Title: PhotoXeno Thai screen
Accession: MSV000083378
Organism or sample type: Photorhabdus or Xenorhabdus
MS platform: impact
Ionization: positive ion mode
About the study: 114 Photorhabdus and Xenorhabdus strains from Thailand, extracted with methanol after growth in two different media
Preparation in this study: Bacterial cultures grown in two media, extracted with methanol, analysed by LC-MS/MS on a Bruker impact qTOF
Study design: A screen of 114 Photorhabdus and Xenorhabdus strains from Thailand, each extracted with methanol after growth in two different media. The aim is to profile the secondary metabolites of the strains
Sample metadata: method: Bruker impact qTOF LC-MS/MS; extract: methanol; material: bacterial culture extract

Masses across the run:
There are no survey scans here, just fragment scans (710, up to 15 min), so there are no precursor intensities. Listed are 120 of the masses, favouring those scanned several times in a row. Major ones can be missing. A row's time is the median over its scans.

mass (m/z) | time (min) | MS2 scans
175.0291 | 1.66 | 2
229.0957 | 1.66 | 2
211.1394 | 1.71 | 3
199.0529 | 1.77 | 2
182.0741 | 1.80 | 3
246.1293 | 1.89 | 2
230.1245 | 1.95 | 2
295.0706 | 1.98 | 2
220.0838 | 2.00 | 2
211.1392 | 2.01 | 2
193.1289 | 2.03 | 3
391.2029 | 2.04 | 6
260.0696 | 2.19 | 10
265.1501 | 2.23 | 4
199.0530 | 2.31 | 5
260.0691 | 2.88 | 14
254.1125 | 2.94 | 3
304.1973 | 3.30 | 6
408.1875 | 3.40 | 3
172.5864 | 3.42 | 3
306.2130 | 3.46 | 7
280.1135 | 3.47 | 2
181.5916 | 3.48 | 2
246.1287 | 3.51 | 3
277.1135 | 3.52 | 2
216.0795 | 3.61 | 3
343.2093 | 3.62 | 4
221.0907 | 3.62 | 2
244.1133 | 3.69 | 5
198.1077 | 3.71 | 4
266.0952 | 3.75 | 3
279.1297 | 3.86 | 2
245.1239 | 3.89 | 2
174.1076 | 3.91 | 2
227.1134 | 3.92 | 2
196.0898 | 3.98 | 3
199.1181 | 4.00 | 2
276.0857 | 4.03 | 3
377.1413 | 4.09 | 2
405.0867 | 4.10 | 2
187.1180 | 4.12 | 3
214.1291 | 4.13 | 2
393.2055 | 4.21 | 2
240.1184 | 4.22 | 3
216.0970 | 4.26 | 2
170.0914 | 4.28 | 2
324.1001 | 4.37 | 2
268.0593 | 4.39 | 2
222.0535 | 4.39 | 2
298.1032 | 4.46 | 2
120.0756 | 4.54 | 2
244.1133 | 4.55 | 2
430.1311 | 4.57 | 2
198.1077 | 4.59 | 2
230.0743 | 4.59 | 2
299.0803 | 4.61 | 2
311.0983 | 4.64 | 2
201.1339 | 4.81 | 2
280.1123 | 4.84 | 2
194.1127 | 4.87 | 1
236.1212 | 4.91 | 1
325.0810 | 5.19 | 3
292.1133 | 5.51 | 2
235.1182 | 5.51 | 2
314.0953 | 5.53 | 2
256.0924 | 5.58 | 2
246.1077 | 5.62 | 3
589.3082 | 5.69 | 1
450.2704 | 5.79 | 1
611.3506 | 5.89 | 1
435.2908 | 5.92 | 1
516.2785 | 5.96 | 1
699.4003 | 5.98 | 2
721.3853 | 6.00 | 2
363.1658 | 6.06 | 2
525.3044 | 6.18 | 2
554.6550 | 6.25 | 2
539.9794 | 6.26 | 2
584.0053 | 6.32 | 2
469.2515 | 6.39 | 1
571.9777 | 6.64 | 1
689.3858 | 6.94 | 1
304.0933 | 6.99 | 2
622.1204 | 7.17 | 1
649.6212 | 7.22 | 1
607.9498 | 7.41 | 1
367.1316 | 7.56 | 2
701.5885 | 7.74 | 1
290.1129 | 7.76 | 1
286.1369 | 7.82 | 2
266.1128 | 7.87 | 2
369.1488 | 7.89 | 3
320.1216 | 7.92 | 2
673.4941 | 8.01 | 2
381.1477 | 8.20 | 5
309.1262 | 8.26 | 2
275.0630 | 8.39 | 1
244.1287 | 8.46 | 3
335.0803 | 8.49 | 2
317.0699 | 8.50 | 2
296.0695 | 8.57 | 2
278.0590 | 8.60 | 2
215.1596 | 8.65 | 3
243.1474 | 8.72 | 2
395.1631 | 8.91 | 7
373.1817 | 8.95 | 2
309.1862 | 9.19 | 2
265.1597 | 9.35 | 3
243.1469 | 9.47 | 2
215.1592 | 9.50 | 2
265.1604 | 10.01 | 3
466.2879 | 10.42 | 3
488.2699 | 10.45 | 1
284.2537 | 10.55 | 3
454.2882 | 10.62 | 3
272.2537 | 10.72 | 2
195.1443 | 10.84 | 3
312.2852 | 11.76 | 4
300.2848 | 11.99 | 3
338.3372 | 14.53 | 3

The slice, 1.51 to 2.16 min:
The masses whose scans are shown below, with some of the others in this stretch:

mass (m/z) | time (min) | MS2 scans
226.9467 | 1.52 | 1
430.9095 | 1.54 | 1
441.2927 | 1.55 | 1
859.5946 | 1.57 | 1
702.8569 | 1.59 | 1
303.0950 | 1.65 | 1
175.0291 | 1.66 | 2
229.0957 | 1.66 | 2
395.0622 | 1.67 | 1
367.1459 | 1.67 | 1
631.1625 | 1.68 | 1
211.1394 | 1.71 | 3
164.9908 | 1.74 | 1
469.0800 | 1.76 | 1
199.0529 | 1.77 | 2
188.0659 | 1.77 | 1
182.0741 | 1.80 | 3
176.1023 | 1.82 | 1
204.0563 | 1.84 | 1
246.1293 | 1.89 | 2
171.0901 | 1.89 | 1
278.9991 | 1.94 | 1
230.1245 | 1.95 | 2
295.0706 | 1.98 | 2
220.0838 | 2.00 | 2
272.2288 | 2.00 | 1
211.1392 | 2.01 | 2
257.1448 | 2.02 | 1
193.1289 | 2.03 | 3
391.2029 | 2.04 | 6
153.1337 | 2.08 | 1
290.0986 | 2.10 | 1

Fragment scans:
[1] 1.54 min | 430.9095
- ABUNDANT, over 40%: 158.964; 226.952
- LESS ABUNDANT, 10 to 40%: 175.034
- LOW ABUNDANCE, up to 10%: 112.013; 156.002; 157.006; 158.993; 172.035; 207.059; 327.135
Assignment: Likely inorganic or metal-containing ion. Confidence 0.80.

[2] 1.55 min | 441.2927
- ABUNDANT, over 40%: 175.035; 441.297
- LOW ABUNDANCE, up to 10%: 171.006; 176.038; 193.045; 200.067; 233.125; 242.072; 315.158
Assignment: Best ion formula, uncertain: C26H42NaO4+. This spectrum alone may not be enough to confirm it. Confidence 0.56.
Structure candidates for C26H42O4 [M+Na]+, most likely first: Diisononyl phthalate, CC(C)CCCCCCOC(=O)c1ccccc1C(=O)OCCCCCCC(C)C: 0.28; Bis(3,5,5-trimethylhexyl) phthalate, CC(CCOC(=O)c1ccccc1C(=O)OCCC(C)CC(C)(C)C)CC(C)(C)C: 0.06; bis(2,4-dimethylheptyl) benzene-1,2-dicarboxylate, CCCC(C)CC(C)COC(=O)c1ccccc1C(=O)OCC(C)CC(C)CCC: 0.04; Dinonyl phthalate, CCCCCCCCCOC(=O)c1ccccc1C(=O)OCCCCCCCCC: 0.03; something else: 0.59
Assigned peaks: 441.297 C26H42NaO4+ (precursor); 315.158 C17H24NaO4+; 175.035 C8H8NaO3+

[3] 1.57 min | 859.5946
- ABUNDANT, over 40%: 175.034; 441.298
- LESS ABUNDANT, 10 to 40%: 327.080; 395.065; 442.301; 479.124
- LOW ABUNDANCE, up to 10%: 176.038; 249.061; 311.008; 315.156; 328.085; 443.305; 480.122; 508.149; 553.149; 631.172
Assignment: Best ion formula, uncertain: C52H84NaO8+. This scan alone may not settle the call. Confidence 0.89.
Structure candidates for C26H42O4 [2M+Na]+, most likely first: Diisononyl phthalate, CC(C)CCCCCCOC(=O)c1ccccc1C(=O)OCCCCCCC(C)C: 0.21; bis(2,4-dimethylheptyl) benzene-1,2-dicarboxylate, CCCC(C)CC(C)COC(=O)c1ccccc1C(=O)OCC(C)CC(C)CCC: 0.08; Bis(3,5,5-trimethylhexyl) phthalate, CC(CCOC(=O)c1ccccc1C(=O)OCCC(C)CC(C)(C)C)CC(C)(C)C: 0.07; Dinonyl phthalate, CCCCCCCCCOC(=O)c1ccccc1C(=O)OCCCCCCCCC: 0.04; bis(2,6-dimethylheptyl) benzene-1,2-dicarboxylate, CC(C)CCCC(C)COC(=O)c1ccccc1C(=O)OCC(C)CCCC(C)C: 0.03; something else: 0.57
Assigned peaks: 249.061 C9H13O8+; 175.034 C8H8NaO3+

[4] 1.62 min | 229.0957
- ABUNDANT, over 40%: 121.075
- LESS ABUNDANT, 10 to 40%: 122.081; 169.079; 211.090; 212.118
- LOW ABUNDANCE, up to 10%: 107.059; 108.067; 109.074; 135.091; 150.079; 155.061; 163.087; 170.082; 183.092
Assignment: Best ion formula, uncertain: C13H13N2O2+. Confidence 0.63.
Assigned peaks: 183.092 C12H11N2+; 163.087 C9H11N2O+; 155.061 C10H7N2+; 121.075 C7H9N2+

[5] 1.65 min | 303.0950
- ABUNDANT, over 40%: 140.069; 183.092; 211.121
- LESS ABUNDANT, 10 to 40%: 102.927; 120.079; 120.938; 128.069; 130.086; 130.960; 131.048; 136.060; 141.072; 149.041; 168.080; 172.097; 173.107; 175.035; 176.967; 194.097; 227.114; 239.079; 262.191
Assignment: Precursor loses CH2O2 + H2O to 239.079.

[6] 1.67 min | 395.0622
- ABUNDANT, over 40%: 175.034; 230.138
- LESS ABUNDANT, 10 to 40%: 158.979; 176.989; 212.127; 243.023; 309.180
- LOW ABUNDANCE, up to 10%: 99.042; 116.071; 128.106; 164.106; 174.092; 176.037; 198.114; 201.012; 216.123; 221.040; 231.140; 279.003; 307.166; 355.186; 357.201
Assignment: Tentative formulas, best first: C18H20ClN2O2S2+ 0.12. Fragments with one fitting formula: 116.071 C5H10NO2+.

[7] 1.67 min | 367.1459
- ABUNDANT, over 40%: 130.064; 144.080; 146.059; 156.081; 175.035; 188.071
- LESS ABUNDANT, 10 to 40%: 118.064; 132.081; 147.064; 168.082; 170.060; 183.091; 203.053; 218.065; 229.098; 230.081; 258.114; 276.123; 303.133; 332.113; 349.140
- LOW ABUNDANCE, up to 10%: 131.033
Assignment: Tentatively 1-beta-D-Glucopyranosyl-L-tryptophan, NC(Cc1cn(C2OC(CO)C(O)C(O)C2O)c2ccccc12)C(=O)O (C17H22N2O7, [M+H]+). Confidence 0.69. Likely class: Nucleoside and nucleotide analogues.
Structure candidates for C17H22N2O7 [M+H]+, most likely first: 1-beta-D-Glucopyranosyl-L-tryptophan, NC(Cc1cn(C2OC(CO)C(O)C(O)C2O)c2ccccc12)C(=O)O: 0.69; Tryptophan 2-C-mannoside, NC(Cc1c(C2OC(CO)C(O)C(O)C2O)[nH]c2ccccc12)C(=O)O: 0.09; something else: 0.22
Assigned peaks: 349.140 C17H21N2O6+; 332.113 C17H18NO6+; 303.133 C16H19N2O4+; 276.123 C15H18NO4+; 258.114 C15H16NO3+; 230.081 C13H12NO3+; 229.098 C13H13N2O2+; 218.065 C8H12NO6+; 203.053 C8H11O6+; 188.071 C11H10NO2+; 183.091 C12H11N2+; 175.035 C5H7N2O5+; 170.060 C11H8NO+; 168.082 C12H10N+; 156.081 C11H10N+; 146.059 C9H8NO+; 132.081 C9H10N+; 131.033 C5H7O4+; 130.064 C9H8N+; 118.064 C8H8N+

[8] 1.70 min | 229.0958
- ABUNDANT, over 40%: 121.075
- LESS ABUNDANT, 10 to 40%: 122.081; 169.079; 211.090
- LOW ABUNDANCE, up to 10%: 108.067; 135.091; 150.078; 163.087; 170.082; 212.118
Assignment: Best ion formula, uncertain: C13H13N2O2+. Confidence 0.63.
Assigned peaks: 163.087 C9H11N2O+; 121.075 C7H9N2+

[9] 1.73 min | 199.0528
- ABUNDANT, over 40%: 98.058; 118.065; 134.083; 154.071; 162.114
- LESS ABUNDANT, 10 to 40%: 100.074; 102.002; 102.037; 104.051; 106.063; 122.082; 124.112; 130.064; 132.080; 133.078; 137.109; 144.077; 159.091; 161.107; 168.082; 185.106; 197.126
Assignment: Unassigned.

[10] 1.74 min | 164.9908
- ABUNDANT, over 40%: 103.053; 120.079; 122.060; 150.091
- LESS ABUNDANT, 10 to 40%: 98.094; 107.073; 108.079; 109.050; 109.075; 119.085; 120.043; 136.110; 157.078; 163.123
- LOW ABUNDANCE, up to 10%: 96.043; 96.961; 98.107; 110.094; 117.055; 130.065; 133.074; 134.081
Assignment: No annotation.

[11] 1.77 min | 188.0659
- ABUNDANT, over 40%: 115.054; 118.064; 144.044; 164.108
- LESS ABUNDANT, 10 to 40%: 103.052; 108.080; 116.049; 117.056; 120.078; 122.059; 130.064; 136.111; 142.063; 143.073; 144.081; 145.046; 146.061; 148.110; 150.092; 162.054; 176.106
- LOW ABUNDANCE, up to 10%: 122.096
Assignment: Likely Phenylalanine, NC(Cc1ccccc1)C(=O)O (C9H11NO2, [M+Na]+). This ion alone may not settle the call. Confidence 0.79.
Assigned peaks: 146.061 C9H8NO+; 142.063 C8H9NNa+; 122.059 C7H8NO+; 118.064 C8H8N+; 116.049 C8H6N+; 115.054 C9H7+

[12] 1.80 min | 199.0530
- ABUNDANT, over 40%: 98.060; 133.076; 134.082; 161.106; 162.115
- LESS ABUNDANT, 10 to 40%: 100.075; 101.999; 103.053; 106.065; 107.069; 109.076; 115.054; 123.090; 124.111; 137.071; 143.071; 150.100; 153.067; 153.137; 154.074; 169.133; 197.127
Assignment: No annotation.

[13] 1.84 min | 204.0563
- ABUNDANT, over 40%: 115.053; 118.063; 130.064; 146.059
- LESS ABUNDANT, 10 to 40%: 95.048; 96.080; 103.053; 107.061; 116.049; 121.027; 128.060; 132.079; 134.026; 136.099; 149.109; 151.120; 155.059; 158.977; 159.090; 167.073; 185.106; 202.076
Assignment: Tentative formulas, best first: C12H11ClN+ 0.46.

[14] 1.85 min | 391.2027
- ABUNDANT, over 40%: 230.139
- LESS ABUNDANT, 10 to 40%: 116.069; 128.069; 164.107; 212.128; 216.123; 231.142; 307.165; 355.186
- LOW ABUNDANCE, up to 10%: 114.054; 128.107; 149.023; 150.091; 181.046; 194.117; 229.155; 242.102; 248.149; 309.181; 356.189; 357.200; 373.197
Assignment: Likely formula C17H30N2O8 ([M+H]+, ion C17H31N2O8+). Confidence 0.91.
Structure candidates for C17H30N2O8 [M+H]+, most likely first: CC(C)CC(NCC(=O)C(O)C(O)C(O)CO)C(=O)N1CCCC1C(=O)O (in silico): 0.17; CCC(C)C(NCC(=O)C(O)C(O)C(O)CO)C(=O)N1CCCC1C(=O)O (in silico): 0.03; something else: 0.80
Assigned peaks: 373.197 C17H29N2O7+; 355.186 C17H27N2O6+; 309.181 C16H25N2O4+; 307.165 C16H23N2O4+; 248.149 C11H22NO5+; 242.102 C11H16NO5+; 230.139 C11H20NO4+; 229.155 C11H21N2O3+; 216.123 C10H18NO4+; 212.128 C11H18NO3+; 194.117 C11H16NO2+; 164.107 C10H14NO+; 150.091 C9H12NO+; 149.023 C8H5O3+; 128.107 C7H14NO+; 128.069 C6H10NO2+; 116.069 C5H10NO2+; 114.054 C5H8NO2+

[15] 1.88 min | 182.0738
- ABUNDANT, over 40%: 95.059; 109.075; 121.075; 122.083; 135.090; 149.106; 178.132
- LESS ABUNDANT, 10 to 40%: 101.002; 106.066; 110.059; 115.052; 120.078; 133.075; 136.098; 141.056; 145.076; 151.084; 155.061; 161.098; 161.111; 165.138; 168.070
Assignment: Unassigned.

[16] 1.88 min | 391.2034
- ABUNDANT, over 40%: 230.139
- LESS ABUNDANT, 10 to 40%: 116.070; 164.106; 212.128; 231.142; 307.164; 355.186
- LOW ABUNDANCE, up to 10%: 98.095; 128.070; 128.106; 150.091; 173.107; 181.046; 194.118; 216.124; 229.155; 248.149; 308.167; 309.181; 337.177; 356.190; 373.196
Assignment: Likely formula C17H30N2O8 ([M+H]+, ion C17H31N2O8+). Confidence 0.92. Likely class: Carboxylic acids and derivatives.
Structure candidates for C17H30N2O8 [M+H]+, most likely first: CC(C)CC(NCC(=O)C(O)C(O)C(O)CO)C(=O)N1CCCC1C(=O)O (in silico): 0.17; CCC(C)C(NCC(=O)C(O)C(O)C(O)CO)C(=O)N1CCCC1C(=O)O (in silico): 0.03; something else: 0.80
Assigned peaks: 373.196 C17H29N2O7+; 355.186 C17H27N2O6+; 337.177 C17H25N2O5+; 309.181 C16H25N2O4+; 307.164 C16H23N2O4+; 248.149 C11H22NO5+; 230.139 C11H20NO4+; 229.155 C11H21N2O3+; 216.124 C10H18NO4+; 212.128 C11H18NO3+; 194.118 C11H16NO2+; 181.046 C4H9N2O6+; 173.107 C11H13N2+; 164.106 C10H14NO+; 150.091 C9H12NO+; 128.106 C7H14NO+; 128.070 C6H10NO2+; 116.070 C5H10NO2+; 98.095 C6H12N+

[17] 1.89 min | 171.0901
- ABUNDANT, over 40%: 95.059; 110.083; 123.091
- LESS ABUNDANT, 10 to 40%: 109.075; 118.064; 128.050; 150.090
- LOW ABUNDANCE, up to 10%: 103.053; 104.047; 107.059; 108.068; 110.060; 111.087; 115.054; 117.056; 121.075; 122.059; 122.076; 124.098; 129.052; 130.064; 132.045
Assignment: Best ion formula, uncertain: C11H11N2+. This ion alone may not settle the call.

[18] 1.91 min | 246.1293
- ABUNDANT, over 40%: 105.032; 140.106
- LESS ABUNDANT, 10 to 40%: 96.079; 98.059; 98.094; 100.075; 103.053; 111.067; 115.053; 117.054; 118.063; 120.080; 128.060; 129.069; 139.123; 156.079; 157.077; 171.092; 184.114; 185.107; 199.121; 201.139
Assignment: Best ion formula, uncertain: C15H20NS+. This spectrum alone may not be enough to confirm it. Much of the strong signal is not assigned to this ion.

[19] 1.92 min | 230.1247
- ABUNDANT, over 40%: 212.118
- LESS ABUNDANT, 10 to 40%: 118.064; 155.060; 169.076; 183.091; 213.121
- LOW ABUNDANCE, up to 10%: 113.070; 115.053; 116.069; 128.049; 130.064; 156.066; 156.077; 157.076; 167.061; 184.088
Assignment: Tentative formulas, best first: C13H16N3O+ 0.75. If right, neutral C13H15N3O, [M+H]+. Under C13H16N3O+: assigned ions: 212.118 C13H14N3+, 183.091 C12H11N2+, 169.076 C11H9N2+, 157.076 C10H9N2+, 155.060 C10H7N2+, 130.064 C9H8N+, 128.049 C9H6N+, 118.064 C8H8N+.

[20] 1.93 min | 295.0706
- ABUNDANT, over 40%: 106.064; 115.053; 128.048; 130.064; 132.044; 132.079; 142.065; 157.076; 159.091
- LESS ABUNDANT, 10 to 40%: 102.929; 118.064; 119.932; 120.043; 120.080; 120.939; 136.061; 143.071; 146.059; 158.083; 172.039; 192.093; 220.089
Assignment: Tentative formulas, best first: C16H11N2O4+ 0.15.

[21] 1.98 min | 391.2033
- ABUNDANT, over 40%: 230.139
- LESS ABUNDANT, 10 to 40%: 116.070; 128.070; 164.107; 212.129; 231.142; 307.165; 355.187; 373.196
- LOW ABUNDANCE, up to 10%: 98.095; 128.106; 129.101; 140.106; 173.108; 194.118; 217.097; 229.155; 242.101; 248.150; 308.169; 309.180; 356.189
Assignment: Likely formula C17H30N2O8 ([M+H]+, ion C17H31N2O8+). Confidence 0.92.
Structure candidates for C17H30N2O8 [M+H]+, most likely first: CC(C)CC(NCC(=O)C(O)C(O)C(O)CO)C(=O)N1CCCC1C(=O)O (in silico): 0.17; CCC(C)C(NCC(=O)C(O)C(O)C(O)CO)C(=O)N1CCCC1C(=O)O (in silico): 0.03; something else: 0.80
Assigned peaks: 373.196 C17H29N2O7+; 355.187 C17H27N2O6+; 309.180 C16H25N2O4+; 307.165 C16H23N2O4+; 248.150 C11H22NO5+; 242.101 C11H16NO5+; 230.139 C11H20NO4+; 229.155 C11H21N2O3+; 212.129 C11H18NO3+; 194.118 C11H16NO2+; 173.108 C11H13N2+; 164.107 C10H14NO+; 140.106 C8H14NO+; 129.101 C6H13N2O+; 128.106 C7H14NO+; 128.070 C6H10NO2+; 116.070 C5H10NO2+; 98.095 C6H12N+

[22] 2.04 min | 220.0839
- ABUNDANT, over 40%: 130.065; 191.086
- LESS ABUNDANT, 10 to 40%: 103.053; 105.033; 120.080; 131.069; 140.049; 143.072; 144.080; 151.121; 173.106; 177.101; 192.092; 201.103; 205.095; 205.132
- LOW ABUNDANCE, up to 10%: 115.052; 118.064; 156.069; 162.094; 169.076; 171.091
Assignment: Fragments with one fitting formula: 130.065 C9H8N+.

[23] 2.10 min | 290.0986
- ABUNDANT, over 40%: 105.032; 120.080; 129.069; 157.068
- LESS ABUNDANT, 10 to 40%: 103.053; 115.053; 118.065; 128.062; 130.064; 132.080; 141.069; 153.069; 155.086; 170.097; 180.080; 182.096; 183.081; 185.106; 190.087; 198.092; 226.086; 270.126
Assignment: Reads as calcium adduct ion (CaC18H18O+). Confidence 0.54.

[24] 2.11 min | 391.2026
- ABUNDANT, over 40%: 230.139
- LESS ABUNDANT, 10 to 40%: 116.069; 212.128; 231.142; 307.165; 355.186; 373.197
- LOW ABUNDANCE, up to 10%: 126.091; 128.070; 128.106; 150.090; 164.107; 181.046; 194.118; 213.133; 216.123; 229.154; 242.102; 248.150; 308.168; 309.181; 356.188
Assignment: Likely formula C17H30N2O8 ([M+H]+, ion C17H31N2O8+). Confidence 0.93.
Structure candidates for C17H30N2O8 [M+H]+, most likely first: CC(C)CC(NCC(=O)C(O)C(O)C(O)CO)C(=O)N1CCCC1C(=O)O (in silico): 0.17; CCC(C)C(NCC(=O)C(O)C(O)C(O)CO)C(=O)N1CCCC1C(=O)O (in silico): 0.03; something else: 0.80
Assigned peaks: 373.197 C17H29N2O7+; 355.186 C17H27N2O6+; 309.181 C16H25N2O4+; 307.165 C16H23N2O4+; 248.150 C11H22NO5+; 242.102 C11H16NO5+; 230.139 C11H20NO4+; 229.154 C11H21N2O3+; 212.128 C11H18NO3+; 194.118 C11H16NO2+; 181.046 C4H9N2O6+; 164.107 C10H14NO+; 128.106 C7H14NO+; 128.070 C6H10NO2+; 116.069 C5H10NO2+

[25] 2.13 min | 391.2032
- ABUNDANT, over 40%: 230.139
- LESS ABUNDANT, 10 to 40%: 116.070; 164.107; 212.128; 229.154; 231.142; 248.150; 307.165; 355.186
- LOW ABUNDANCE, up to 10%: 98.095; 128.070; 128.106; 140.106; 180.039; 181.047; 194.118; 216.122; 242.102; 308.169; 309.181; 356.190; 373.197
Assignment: Likely formula C17H30N2O8 ([M+H]+, ion C17H31N2O8+). Confidence 0.93.
Structure candidates for C17H30N2O8 [M+H]+, most likely first: CC(C)CC(NCC(=O)C(O)C(O)C(O)CO)C(=O)N1CCCC1C(=O)O (in silico): 0.17; CCC(C)C(NCC(=O)C(O)C(O)C(O)CO)C(=O)N1CCCC1C(=O)O (in silico): 0.03; something else: 0.80
Assigned peaks: 373.197 C17H29N2O7+; 355.186 C17H27N2O6+; 309.181 C16H25N2O4+; 307.165 C16H23N2O4+; 248.150 C11H22NO5+; 242.102 C11H16NO5+; 230.139 C11H20NO4+; 229.154 C11H21N2O3+; 216.122 C10H18NO4+; 212.128 C11H18NO3+; 194.118 C11H16NO2+; 181.047 C9H9O4+; 164.107 C10H14NO+; 140.106 C8H14NO+; 128.106 C7H14NO+; 128.070 C6H10NO2+; 116.070 C5H10NO2+; 98.095 C6H12N+

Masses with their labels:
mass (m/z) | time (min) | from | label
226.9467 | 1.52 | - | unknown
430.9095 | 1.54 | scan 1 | probably an inorganic or metal-containing ion
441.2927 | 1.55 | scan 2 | tentatively C26H42NaO4+
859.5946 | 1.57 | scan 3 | tentatively C52H84NaO8+
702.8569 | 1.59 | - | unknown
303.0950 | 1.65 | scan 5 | unknown
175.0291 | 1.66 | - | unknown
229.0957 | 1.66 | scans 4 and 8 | tentatively C13H13N2O2+
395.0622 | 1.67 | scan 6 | unknown
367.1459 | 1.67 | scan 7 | tentatively 1-beta-D-Glucopyranosyl-L-tryptophan, C17H22N2O7 [M+H]+
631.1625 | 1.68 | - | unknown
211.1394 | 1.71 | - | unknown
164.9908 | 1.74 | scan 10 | unknown
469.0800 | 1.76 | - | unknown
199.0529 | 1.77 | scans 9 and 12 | unknown
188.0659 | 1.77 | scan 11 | likely Phenylalanine, C9H11NO2 [M+Na]+
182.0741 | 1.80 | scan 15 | unknown
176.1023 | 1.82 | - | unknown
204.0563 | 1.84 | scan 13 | unknown
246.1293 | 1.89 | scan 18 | tentatively C15H20NS+ (the spectrum may be mixed)
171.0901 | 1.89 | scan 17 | tentatively C11H11N2+
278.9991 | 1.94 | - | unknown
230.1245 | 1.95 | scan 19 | unknown
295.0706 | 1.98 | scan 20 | unknown
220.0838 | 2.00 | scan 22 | unknown
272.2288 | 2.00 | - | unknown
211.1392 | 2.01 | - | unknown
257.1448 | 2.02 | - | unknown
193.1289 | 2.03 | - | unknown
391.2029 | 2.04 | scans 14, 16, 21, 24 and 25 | probably C17H30N2O8 [M+H]+
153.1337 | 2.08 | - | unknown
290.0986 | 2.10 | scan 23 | probably a calcium adduct ion